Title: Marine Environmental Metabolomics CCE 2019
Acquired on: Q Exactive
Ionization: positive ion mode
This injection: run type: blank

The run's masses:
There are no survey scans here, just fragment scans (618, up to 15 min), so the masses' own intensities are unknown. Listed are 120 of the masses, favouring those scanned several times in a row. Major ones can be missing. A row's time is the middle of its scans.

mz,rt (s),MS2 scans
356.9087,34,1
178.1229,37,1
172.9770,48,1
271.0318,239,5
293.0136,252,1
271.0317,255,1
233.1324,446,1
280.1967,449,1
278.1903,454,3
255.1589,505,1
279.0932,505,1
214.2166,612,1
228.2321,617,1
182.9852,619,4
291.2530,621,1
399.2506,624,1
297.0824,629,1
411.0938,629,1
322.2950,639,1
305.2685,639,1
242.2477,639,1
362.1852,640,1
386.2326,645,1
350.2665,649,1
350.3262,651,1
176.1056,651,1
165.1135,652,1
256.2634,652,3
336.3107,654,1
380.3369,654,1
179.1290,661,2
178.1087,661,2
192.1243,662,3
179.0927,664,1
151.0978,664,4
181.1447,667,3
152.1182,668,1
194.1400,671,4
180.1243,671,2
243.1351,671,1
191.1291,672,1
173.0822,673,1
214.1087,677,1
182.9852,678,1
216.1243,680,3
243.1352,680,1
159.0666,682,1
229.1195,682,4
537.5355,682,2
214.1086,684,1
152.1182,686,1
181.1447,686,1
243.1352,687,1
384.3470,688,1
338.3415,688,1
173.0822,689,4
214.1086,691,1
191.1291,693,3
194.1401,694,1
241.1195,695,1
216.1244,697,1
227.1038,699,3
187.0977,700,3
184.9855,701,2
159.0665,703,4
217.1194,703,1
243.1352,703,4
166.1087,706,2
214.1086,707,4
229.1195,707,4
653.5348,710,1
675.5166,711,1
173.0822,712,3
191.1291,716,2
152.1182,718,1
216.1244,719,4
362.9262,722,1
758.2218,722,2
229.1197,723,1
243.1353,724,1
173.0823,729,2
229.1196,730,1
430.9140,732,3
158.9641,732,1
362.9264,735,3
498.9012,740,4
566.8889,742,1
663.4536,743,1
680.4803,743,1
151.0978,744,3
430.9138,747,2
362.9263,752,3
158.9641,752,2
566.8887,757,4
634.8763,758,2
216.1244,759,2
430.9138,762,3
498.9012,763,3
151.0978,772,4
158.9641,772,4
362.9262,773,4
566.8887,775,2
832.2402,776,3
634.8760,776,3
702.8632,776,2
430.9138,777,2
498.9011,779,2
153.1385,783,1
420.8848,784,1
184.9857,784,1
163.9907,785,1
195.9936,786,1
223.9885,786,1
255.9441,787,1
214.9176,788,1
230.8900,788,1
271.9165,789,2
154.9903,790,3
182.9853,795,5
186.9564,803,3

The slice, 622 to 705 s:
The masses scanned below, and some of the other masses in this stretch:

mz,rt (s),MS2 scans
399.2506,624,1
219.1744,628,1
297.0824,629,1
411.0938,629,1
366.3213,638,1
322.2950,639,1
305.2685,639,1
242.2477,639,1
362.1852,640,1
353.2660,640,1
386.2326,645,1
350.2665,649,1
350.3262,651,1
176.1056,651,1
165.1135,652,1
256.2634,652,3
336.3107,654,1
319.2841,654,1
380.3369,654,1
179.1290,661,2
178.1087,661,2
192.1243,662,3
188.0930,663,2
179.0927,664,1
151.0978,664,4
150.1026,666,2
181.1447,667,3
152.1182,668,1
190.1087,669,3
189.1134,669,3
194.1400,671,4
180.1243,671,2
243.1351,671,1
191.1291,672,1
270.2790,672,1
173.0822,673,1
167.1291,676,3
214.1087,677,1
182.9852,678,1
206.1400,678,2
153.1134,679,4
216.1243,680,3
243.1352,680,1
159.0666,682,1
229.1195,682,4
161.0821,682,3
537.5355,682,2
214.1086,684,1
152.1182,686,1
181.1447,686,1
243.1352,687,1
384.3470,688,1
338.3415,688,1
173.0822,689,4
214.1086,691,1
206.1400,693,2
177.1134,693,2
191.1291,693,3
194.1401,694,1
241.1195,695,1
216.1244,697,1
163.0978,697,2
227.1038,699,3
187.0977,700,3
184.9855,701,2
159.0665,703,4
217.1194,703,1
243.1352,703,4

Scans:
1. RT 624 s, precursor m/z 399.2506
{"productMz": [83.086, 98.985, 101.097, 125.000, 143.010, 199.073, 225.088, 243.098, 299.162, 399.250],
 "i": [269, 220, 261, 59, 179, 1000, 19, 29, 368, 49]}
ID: [M+H]+ of C18H39O7P: Tri(butoxyethyl)phosphate, CCCCOCCOP(=O)(OCCOCCCC)OCCOCCCC.
Annotated peaks:
  399.250: C18H40O7P+ precursor
  199.073: C6H16O5P+
  143.010: C2H8O5P+
  125.000: C2H6O4P+
  101.097: C6H13O+ from *CCOCCCC
  98.985: H4O4P+
  83.086: C6H11+
Possible structures for C18H39O7P [M+H]+ (probability):
  Tri(butoxyethyl)phosphate, CCCCOCCOP(=O)(OCCOCCCC)OCCOCCCC, p=0.90
  not listed, p=0.10

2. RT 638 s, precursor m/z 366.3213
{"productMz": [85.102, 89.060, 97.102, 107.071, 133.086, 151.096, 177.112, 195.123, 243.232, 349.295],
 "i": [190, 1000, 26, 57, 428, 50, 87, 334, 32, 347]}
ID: Ion C19H44NO5+, likely [M+NH4]+ of C19H40O5; structure open.
Annotated peaks:
  349.295: C19H41O5+
  195.123: C8H19O5+
  151.096: C6H15O4+
  107.071: C4H11O3+
  85.102: C6H13+
Possible structures for C19H40O5 [M+NH4]+ (probability):
  2-[2-[2-(2-undecoxyethoxy)ethoxy]ethoxy]ethanol, CCCCCCCCCCCOCCOCCOCCOCCO, p=0.49
  not listed, p=0.51

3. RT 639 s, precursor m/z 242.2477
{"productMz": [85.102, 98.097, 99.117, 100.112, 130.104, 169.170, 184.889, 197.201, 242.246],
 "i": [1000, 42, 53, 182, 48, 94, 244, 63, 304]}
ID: Ion C15H32NO+, likely [M+H]+ of C15H31NO; structure open.
Annotated peaks:
  242.246: C15H32NO+ precursor
  100.112: C6H14N+
  99.117: C7H15+
  98.097: C6H12N+
  85.102: C6H13+
Possible structures for C15H31NO [M+H]+ (probability):
  N-tetradecylformamide, CCCCCCCCCCCCCCNC=O, p=0.10
  not listed, p=0.90

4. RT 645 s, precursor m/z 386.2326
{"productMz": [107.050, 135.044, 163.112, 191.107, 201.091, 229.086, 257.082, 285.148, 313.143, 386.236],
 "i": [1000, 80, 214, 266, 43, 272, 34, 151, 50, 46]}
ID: Composition C23H32NO4+; not identified further.
Annotated peaks:
  386.236: C23H32NO4+ precursor
  229.086: C14H13O3+
  201.091: C13H13O2+
  191.107: C12H15O2+
  163.112: C11H15O+
  135.044: C8H7O2+
  107.050: C7H7O+

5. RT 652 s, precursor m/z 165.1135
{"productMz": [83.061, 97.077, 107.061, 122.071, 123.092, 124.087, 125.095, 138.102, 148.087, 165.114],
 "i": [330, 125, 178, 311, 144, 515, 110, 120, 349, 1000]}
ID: Composition C8H13N4+; not identified further.
Annotated peaks:
  165.114: C8H13N4+ precursor
  148.087: C8H10N3+
  138.102: C7H12N3+
  124.087: C6H10N3+
  123.092: C7H11N2+
  122.071: C6H8N3+
  107.061: C6H7N2+
  97.077: C5H9N2+
  83.061: C4H7N2+

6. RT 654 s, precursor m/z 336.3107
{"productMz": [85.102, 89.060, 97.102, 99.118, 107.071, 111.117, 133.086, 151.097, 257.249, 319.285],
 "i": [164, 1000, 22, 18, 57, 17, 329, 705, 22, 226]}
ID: Likely Triethylene Glycol Monododecyl Ether, CCCCCCCCCCCCOCCOCCOCCO or a close isomer (C18H38O4, [M+NH4]+).
Annotated peaks:
  319.285: C18H39O4+
  151.097: C6H15O4+
  107.071: C4H11O3+
  85.102: C6H13+

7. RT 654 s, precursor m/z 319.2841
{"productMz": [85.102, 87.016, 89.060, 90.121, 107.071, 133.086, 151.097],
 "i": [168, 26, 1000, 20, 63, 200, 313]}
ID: Elutes with scan 6, and the two masses fit one molecule, C18H38O4, as [M+NH4]+ there and [M+H]+ here. Formula C18H38O4, ion [M+H]+. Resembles Triethylene Glycol Monododecyl Ether (CCCCCCCCCCCCOCCOCCOCCO) but not peak for peak; possibly an isomer. Chain isomers are possible.
Annotated peaks:
  151.097: C6H15O4+
  107.071: C4H11O3+
  85.102: C6H13+

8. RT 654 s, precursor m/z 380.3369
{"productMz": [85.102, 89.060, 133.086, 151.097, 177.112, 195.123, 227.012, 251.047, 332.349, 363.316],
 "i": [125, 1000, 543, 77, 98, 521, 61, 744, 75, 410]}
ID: Composition C20H46NO5+; not identified further. Another ion of the same compound would help confirm this.
Annotated peaks:
  195.123: C8H19O5+
  151.097: C6H15O4+
  85.102: C6H13+

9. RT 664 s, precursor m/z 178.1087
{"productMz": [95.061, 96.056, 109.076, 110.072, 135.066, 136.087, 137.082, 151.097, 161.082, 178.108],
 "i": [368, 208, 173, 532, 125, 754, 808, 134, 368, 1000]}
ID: Composition C8H12N5+; not identified further.
Annotated peaks:
  178.108: C8H12N5+ precursor
  161.082: C8H9N4+
  137.082: C6H9N4+
  136.087: C7H10N3+
  135.066: C6H7N4+
  110.072: C5H8N3+
  109.076: C6H9N2+
  96.056: C4H6N3+
  95.061: C5H7N2+

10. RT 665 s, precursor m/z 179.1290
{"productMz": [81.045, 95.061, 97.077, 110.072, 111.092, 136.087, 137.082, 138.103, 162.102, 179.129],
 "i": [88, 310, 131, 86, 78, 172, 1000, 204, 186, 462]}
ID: Composition C9H15N4+; not identified further.
Annotated peaks:
  179.129: C9H15N4+ precursor
  162.102: C9H12N3+
  138.103: C7H12N3+
  137.082: C6H9N4+
  136.087: C7H10N3+
  111.092: C6H11N2+
  110.072: C5H8N3+
  97.077: C5H9N2+
  95.061: C5H7N2+
  81.045: C4H5N2+

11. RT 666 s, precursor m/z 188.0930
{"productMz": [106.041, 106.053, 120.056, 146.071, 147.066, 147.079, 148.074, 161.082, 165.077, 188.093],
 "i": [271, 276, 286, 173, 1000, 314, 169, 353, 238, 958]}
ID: Composition C9H10N5+; not identified further.
Annotated peaks:
  188.093: C9H10N5+ precursor
  161.082: C8H9N4+
  148.074: C7H8N4+•
  147.066: C7H7N4+
  146.071: C8H8N3+
  120.056: C6H6N3+
  106.053: C6H6N2+•
  106.041: C5H4N3+

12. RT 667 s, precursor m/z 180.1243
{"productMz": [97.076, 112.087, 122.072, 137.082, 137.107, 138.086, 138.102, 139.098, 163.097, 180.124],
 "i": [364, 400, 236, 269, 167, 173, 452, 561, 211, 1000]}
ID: Composition C8H14N5+; not identified further.
Annotated peaks:
  180.124: C8H14N5+ precursor
  139.098: C6H11N4+
  138.102: C7H12N3+
  137.082: C6H9N4+
  122.072: C6H8N3+
  112.087: C5H10N3+
  97.076: C5H9N2+

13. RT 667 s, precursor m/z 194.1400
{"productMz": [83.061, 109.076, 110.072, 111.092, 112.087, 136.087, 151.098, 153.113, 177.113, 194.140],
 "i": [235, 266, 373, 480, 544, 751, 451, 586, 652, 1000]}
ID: Composition C9H16N5+; not identified further.
Annotated peaks:
  194.140: C9H16N5+ precursor
  153.113: C7H13N4+
  151.098: C7H11N4+
  136.087: C7H10N3+
  112.087: C5H10N3+
  111.092: C6H11N2+
  110.072: C5H8N3+
  109.076: C6H9N2+
  83.061: C4H7N2+

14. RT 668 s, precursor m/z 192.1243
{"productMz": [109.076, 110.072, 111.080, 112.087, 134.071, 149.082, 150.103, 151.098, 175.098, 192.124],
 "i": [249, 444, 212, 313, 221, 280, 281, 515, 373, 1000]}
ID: Composition C9H14N5+; not identified further.
Annotated peaks:
  192.124: C9H14N5+ precursor
  175.098: C9H11N4+
  151.098: C7H11N4+
  150.103: C8H12N3+
  149.082: C7H9N4+
  134.071: C7H8N3+
  112.087: C5H10N3+
  110.072: C5H8N3+
  109.076: C6H9N2+

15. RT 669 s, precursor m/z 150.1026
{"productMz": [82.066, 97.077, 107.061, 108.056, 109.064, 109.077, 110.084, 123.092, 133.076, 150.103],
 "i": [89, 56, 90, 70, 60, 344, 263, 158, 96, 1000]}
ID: Composition C8H12N3+; not identified further.
Annotated peaks:
  150.103: C8H12N3+ precursor
  133.076: C8H9N2+
  123.092: C7H11N2+
  109.077: C6H9N2+
  109.064: C5H7N3+•
  108.056: C5H6N3+
  107.061: C6H7N2+
  97.077: C5H9N2+
  82.066: C5H8N+

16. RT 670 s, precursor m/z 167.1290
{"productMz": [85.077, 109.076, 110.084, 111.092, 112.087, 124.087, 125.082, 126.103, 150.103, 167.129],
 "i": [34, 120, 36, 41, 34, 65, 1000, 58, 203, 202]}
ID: Ion C8H15N4+, likely [M+H]+ of C8H14N4; structure open.
Annotated peaks:
  167.129: C8H15N4+ precursor
  150.103: C8H12N3+
  126.103: C6H12N3+
  125.082: C5H9N4+
  124.087: C6H10N3+
  111.092: C6H11N2+
  109.076: C6H9N2+

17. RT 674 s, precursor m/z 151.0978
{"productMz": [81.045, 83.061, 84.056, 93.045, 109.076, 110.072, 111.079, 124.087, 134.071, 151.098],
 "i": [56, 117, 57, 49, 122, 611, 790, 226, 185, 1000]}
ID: Composition C7H11N4+; not identified further.
Annotated peaks:
  151.098: C7H11N4+ precursor
  134.071: C7H8N3+
  124.087: C6H10N3+
  110.072: C5H8N3+
  109.076: C6H9N2+
  93.045: C5H5N2+
  84.056: C3H6N3+
  83.061: C4H7N2+
  81.045: C4H5N2+

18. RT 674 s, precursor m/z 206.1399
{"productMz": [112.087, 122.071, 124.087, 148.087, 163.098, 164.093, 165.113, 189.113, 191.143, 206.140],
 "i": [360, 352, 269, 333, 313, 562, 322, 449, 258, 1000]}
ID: Composition C10H16N5+; not identified further.
Annotated peaks:
  206.140: C10H16N5+ precursor
  189.113: C10H13N4+
  165.113: C8H13N4+
  164.093: C7H10N5+
  163.098: C8H11N4+
  148.087: C8H10N3+
  124.087: C6H10N3+
  122.071: C6H8N3+
  112.087: C5H10N3+

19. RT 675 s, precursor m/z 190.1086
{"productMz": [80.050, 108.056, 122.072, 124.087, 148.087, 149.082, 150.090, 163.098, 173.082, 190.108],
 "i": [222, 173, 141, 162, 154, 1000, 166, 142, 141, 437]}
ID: Composition C9H12N5+; not identified further.
Annotated peaks:
  190.108: C9H12N5+ precursor
  173.082: C9H9N4+
  163.098: C8H11N4+
  150.090: C7H10N4+•
  149.082: C7H9N4+
  148.087: C8H10N3+
  124.087: C6H10N3+
  122.072: C6H8N3+
  108.056: C5H6N3+
  80.050: C5H6N+

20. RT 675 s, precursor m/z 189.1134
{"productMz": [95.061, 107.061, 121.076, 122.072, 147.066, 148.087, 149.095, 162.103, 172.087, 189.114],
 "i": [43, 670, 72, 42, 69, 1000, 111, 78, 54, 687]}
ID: Composition C10H13N4+; not identified further.
Annotated peaks:
  189.114: C10H13N4+ precursor
  172.087: C10H10N3+
  162.103: C9H12N3+
  149.095: C8H11N3+•
  148.087: C8H10N3+
  147.066: C7H7N4+
  122.072: C6H8N3+
  121.076: C7H9N2+
  107.061: C6H7N2+
  95.061: C5H7N2+

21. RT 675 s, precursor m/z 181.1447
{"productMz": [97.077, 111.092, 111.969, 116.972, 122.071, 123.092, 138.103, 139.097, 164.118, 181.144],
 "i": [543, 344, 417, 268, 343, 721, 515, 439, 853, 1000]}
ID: Composition C9H17N4+; not identified further.
Annotated peaks:
  181.144: C9H17N4+ precursor
  164.118: C9H14N3+
  139.097: C6H11N4+
  138.103: C7H12N3+
  123.092: C7H11N2+
  122.071: C6H8N3+
  111.092: C6H11N2+
  97.077: C5H9N2+

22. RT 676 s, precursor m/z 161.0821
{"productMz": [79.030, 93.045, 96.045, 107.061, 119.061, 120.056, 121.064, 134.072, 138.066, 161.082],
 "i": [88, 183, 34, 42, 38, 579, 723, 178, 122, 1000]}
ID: Composition C8H9N4+; not identified further.
Annotated peaks:
  161.082: C8H9N4+ precursor
  134.072: C7H8N3+
  121.064: C6H7N3+•
  120.056: C6H6N3+
  119.061: C7H7N2+
  107.061: C6H7N2+
  93.045: C5H5N2+
  79.030: C4H3N2+

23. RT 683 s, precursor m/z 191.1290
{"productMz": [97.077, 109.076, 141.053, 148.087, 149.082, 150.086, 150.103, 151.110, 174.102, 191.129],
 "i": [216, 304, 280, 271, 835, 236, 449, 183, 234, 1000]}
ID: Composition C10H15N4+; not identified further.
Annotated peaks:
  191.129: C10H15N4+ precursor
  174.102: C10H12N3+
  151.110: C8H13N3+•
  150.103: C8H12N3+
  149.082: C7H9N4+
  148.087: C8H10N3+
  109.076: C6H9N2+
  97.077: C5H9N2+

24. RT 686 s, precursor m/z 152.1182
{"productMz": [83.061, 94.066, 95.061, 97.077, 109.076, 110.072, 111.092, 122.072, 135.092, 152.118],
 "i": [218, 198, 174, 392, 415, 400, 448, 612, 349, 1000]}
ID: Composition C8H14N3+; not identified further.
Annotated peaks:
  152.118: C8H14N3+ precursor
  135.092: C8H11N2+
  122.072: C6H8N3+
  111.092: C6H11N2+
  110.072: C5H8N3+
  109.076: C6H9N2+
  97.077: C5H9N2+
  95.061: C5H7N2+
  94.066: C6H8N+
  83.061: C4H7N2+

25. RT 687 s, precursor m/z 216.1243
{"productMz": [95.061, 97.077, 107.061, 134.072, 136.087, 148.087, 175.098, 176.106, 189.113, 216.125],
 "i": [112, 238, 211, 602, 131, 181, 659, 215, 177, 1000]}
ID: Composition C11H14N5+; not identified further.
Annotated peaks:
  216.125: C11H14N5+ precursor
  189.113: C10H13N4+
  176.106: C9H12N4+•
  175.098: C9H11N4+
  148.087: C8H10N3+
  136.087: C7H10N3+
  134.072: C7H8N3+
  107.061: C6H7N2+
  97.077: C5H9N2+
  95.061: C5H7N2+

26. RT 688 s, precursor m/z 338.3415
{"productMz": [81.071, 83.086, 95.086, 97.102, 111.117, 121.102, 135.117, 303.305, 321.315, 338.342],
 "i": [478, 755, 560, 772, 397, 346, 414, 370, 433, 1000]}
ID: Composition C22H44NO+; not identified further. Class: Fatty Acyls.
Annotated peaks:
  338.342: C22H44NO+ precursor
  303.305: C22H39+
  135.117: C10H15+
  121.102: C9H13+
  111.117: C8H15+
  97.102: C7H13+
  95.086: C7H11+
  83.086: C6H11+
  81.071: C6H9+

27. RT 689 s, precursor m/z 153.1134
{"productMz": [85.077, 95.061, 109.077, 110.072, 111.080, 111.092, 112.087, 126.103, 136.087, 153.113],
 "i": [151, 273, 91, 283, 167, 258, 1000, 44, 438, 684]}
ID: Composition C7H13N4+; not identified further.
Annotated peaks:
  153.113: C7H13N4+ precursor
  136.087: C7H10N3+
  126.103: C6H12N3+
  112.087: C5H10N3+
  111.092: C6H11N2+
  110.072: C5H8N3+
  109.077: C6H9N2+
  95.061: C5H7N2+
  85.077: C4H9N2+

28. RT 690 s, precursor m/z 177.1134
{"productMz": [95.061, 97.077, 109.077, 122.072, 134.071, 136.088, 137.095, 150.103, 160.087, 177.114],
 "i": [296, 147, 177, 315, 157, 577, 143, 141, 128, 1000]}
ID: Composition C9H13N4+; not identified further.
Annotated peaks:
  177.114: C9H13N4+ precursor
  160.087: C9H10N3+
  150.103: C8H12N3+
  137.095: C7H11N3+•
  136.088: C7H10N3+
  134.071: C7H8N3+
  122.072: C6H8N3+
  109.077: C6H9N2+
  97.077: C5H9N2+
  95.061: C5H7N2+

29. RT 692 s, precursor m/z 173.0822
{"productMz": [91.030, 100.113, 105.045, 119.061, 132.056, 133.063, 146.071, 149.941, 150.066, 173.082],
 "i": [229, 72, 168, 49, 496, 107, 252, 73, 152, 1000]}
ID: Composition C9H9N4+; not identified further.
Annotated peaks:
  173.082: C9H9N4+ precursor
  146.071: C8H8N3+
  133.063: C7H7N3+•
  132.056: C7H6N3+
  119.061: C7H7N2+
  105.045: C6H5N2+
  91.030: C5H3N2+

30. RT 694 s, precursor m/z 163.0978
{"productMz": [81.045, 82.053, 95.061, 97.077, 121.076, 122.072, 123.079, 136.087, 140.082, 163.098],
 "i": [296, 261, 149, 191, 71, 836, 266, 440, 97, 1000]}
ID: Composition C8H11N4+; not identified further.
Annotated peaks:
  163.098: C8H11N4+ precursor
  136.087: C7H10N3+
  123.079: C6H9N3+•
  122.072: C6H8N3+
  121.076: C7H9N2+
  97.077: C5H9N2+
  95.061: C5H7N2+
  81.045: C4H5N2+

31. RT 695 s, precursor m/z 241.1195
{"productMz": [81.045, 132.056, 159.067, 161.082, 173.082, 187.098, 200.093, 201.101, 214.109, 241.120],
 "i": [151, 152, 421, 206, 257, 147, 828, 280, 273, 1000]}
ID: Composition C12H13N6+; not identified further. Another ion of the same compound would help confirm this.
Annotated peaks:
  241.120: C12H13N6+ precursor
  214.109: C11H12N5+
  201.101: C10H11N5+•
  200.093: C10H10N5+
  187.098: C10H11N4+
  173.082: C9H9N4+
  161.082: C8H9N4+
  159.067: C8H7N4+
  132.056: C7H6N3+
  81.045: C4H5N2+

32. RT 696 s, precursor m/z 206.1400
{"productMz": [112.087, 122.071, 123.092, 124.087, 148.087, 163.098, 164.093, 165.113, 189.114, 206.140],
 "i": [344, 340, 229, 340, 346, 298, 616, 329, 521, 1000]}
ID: Composition C10H16N5+; not identified further.
Annotated peaks:
  206.140: C10H16N5+ precursor
  189.114: C10H13N4+
  165.113: C8H13N4+
  164.093: C7H10N5+
  163.098: C8H11N4+
  148.087: C8H10N3+
  124.087: C6H10N3+
  123.092: C7H11N2+
  122.071: C6H8N3+
  112.087: C5H10N3+

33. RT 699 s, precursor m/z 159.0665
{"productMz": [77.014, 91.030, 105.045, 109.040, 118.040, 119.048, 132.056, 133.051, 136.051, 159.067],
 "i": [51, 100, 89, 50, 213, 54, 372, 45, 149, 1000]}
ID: Composition C8H7N4+; not identified further.
Annotated peaks:
  159.067: C8H7N4+ precursor
  133.051: C6H5N4+
  132.056: C7H6N3+
  119.048: C6H5N3+•
  118.040: C6H4N3+
  105.045: C6H5N2+
  91.030: C5H3N2+
  77.014: C4HN2+

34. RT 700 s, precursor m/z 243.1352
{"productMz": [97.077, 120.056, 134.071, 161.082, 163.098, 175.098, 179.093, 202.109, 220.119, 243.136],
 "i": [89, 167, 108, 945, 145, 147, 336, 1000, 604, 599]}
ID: Composition C12H15N6+; not identified further. Another ion of the same compound would help confirm this.
Annotated peaks:
  243.136: C12H15N6+ precursor
  202.109: C10H12N5+
  175.098: C9H11N4+
  163.098: C8H11N4+
  161.082: C8H9N4+
  134.071: C7H8N3+
  120.056: C6H6N3+
  97.077: C5H9N2+

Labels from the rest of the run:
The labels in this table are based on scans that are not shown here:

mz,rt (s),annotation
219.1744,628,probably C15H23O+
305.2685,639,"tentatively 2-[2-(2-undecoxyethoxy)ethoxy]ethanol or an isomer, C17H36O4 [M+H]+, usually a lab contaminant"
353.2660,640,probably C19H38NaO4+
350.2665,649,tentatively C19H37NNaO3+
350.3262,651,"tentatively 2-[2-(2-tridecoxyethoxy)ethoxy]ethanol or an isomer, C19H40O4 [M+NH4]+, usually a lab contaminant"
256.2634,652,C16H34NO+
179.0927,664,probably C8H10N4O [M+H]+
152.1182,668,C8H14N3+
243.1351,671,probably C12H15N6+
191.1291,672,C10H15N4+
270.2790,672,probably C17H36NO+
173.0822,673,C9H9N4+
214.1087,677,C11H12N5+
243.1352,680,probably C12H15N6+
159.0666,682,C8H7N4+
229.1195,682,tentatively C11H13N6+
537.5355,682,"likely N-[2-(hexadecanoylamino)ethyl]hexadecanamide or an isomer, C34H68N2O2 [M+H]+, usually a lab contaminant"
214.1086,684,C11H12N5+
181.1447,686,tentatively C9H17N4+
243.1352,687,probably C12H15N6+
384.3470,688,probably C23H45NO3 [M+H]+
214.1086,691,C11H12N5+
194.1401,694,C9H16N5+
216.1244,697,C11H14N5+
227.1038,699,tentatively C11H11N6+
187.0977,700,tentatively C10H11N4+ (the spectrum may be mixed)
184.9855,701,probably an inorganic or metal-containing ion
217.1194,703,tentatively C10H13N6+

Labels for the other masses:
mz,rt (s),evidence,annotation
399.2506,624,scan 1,"Tri(butoxyethyl)phosphate, C18H39O7P [M+H]+, usually a lab contaminant"
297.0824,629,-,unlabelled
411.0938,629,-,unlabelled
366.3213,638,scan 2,probably C19H40O5 [M+NH4]+
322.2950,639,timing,"probably [M+NH4]+ of the molecule that gives 305.2685 (tentatively 2-[2-(2-undecoxyethoxy)ethoxy]ethanol or an isomer), usually a lab contaminant"
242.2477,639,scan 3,probably C15H31NO [M+H]+
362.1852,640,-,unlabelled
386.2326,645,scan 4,C23H32NO4+
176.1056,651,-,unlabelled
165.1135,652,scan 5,C8H13N4+
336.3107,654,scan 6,"likely Triethylene Glycol Monododecyl Ether or an isomer, C18H38O4 [M+NH4]+, usually a lab contaminant"
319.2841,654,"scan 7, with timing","probably [M+H]+ of the molecule that gives 336.3107 (likely Triethylene Glycol Monododecyl Ether or an isomer), usually a lab contaminant"
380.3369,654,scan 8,probably C20H46NO5+
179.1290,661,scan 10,C9H15N4+
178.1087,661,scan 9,C8H12N5+
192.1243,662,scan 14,C9H14N5+
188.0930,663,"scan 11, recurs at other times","C9H10N5+ (perhaps background, or a peak's tail)"
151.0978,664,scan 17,C7H11N4+
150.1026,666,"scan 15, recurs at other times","C8H12N3+ (perhaps background, or a peak's tail)"
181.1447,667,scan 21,C9H17N4+
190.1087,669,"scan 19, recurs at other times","C9H12N5+ (perhaps background, or a peak's tail)"
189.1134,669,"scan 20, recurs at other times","C10H13N4+ (perhaps background, or a peak's tail)"
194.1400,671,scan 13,C9H16N5+
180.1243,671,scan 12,C8H14N5+
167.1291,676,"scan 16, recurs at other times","probably C8H14N4 [M+H]+ (perhaps background, or a peak's tail)"
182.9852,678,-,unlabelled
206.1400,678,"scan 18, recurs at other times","C10H16N5+ (perhaps background, or a peak's tail)"
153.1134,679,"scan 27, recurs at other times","C7H13N4+ (perhaps background, or a peak's tail)"
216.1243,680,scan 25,C11H14N5+
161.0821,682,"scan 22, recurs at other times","C8H9N4+ (perhaps background, or a peak's tail)"
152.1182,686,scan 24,C8H14N3+
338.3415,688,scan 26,C22H44NO+
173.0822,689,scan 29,C9H9N4+
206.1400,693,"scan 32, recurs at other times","C10H16N5+ (perhaps background, or a peak's tail)"
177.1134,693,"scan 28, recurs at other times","C9H13N4+ (perhaps background, or a peak's tail)"
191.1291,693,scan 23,C10H15N4+
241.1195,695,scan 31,probably C12H13N6+
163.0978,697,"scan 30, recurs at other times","C8H11N4+ (perhaps background, or a peak's tail)"
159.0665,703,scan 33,C8H7N4+
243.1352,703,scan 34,probably C12H15N6+

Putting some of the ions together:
- At 639 s, 2 masses probably come from one molecule, tentatively 2-[2-(2-undecoxyethoxy)ethoxy]ethanol or an isomer (C17H36O4), usually a lab contaminant: 305.2685 [M+H]+ and 322.2950 [M+NH4]+.
- At 654 s, 2 masses probably come from one molecule, likely Triethylene Glycol Monododecyl Ether or an isomer (C18H38O4), usually a lab contaminant: 336.3107 [M+NH4]+ and 319.2841 [M+H]+.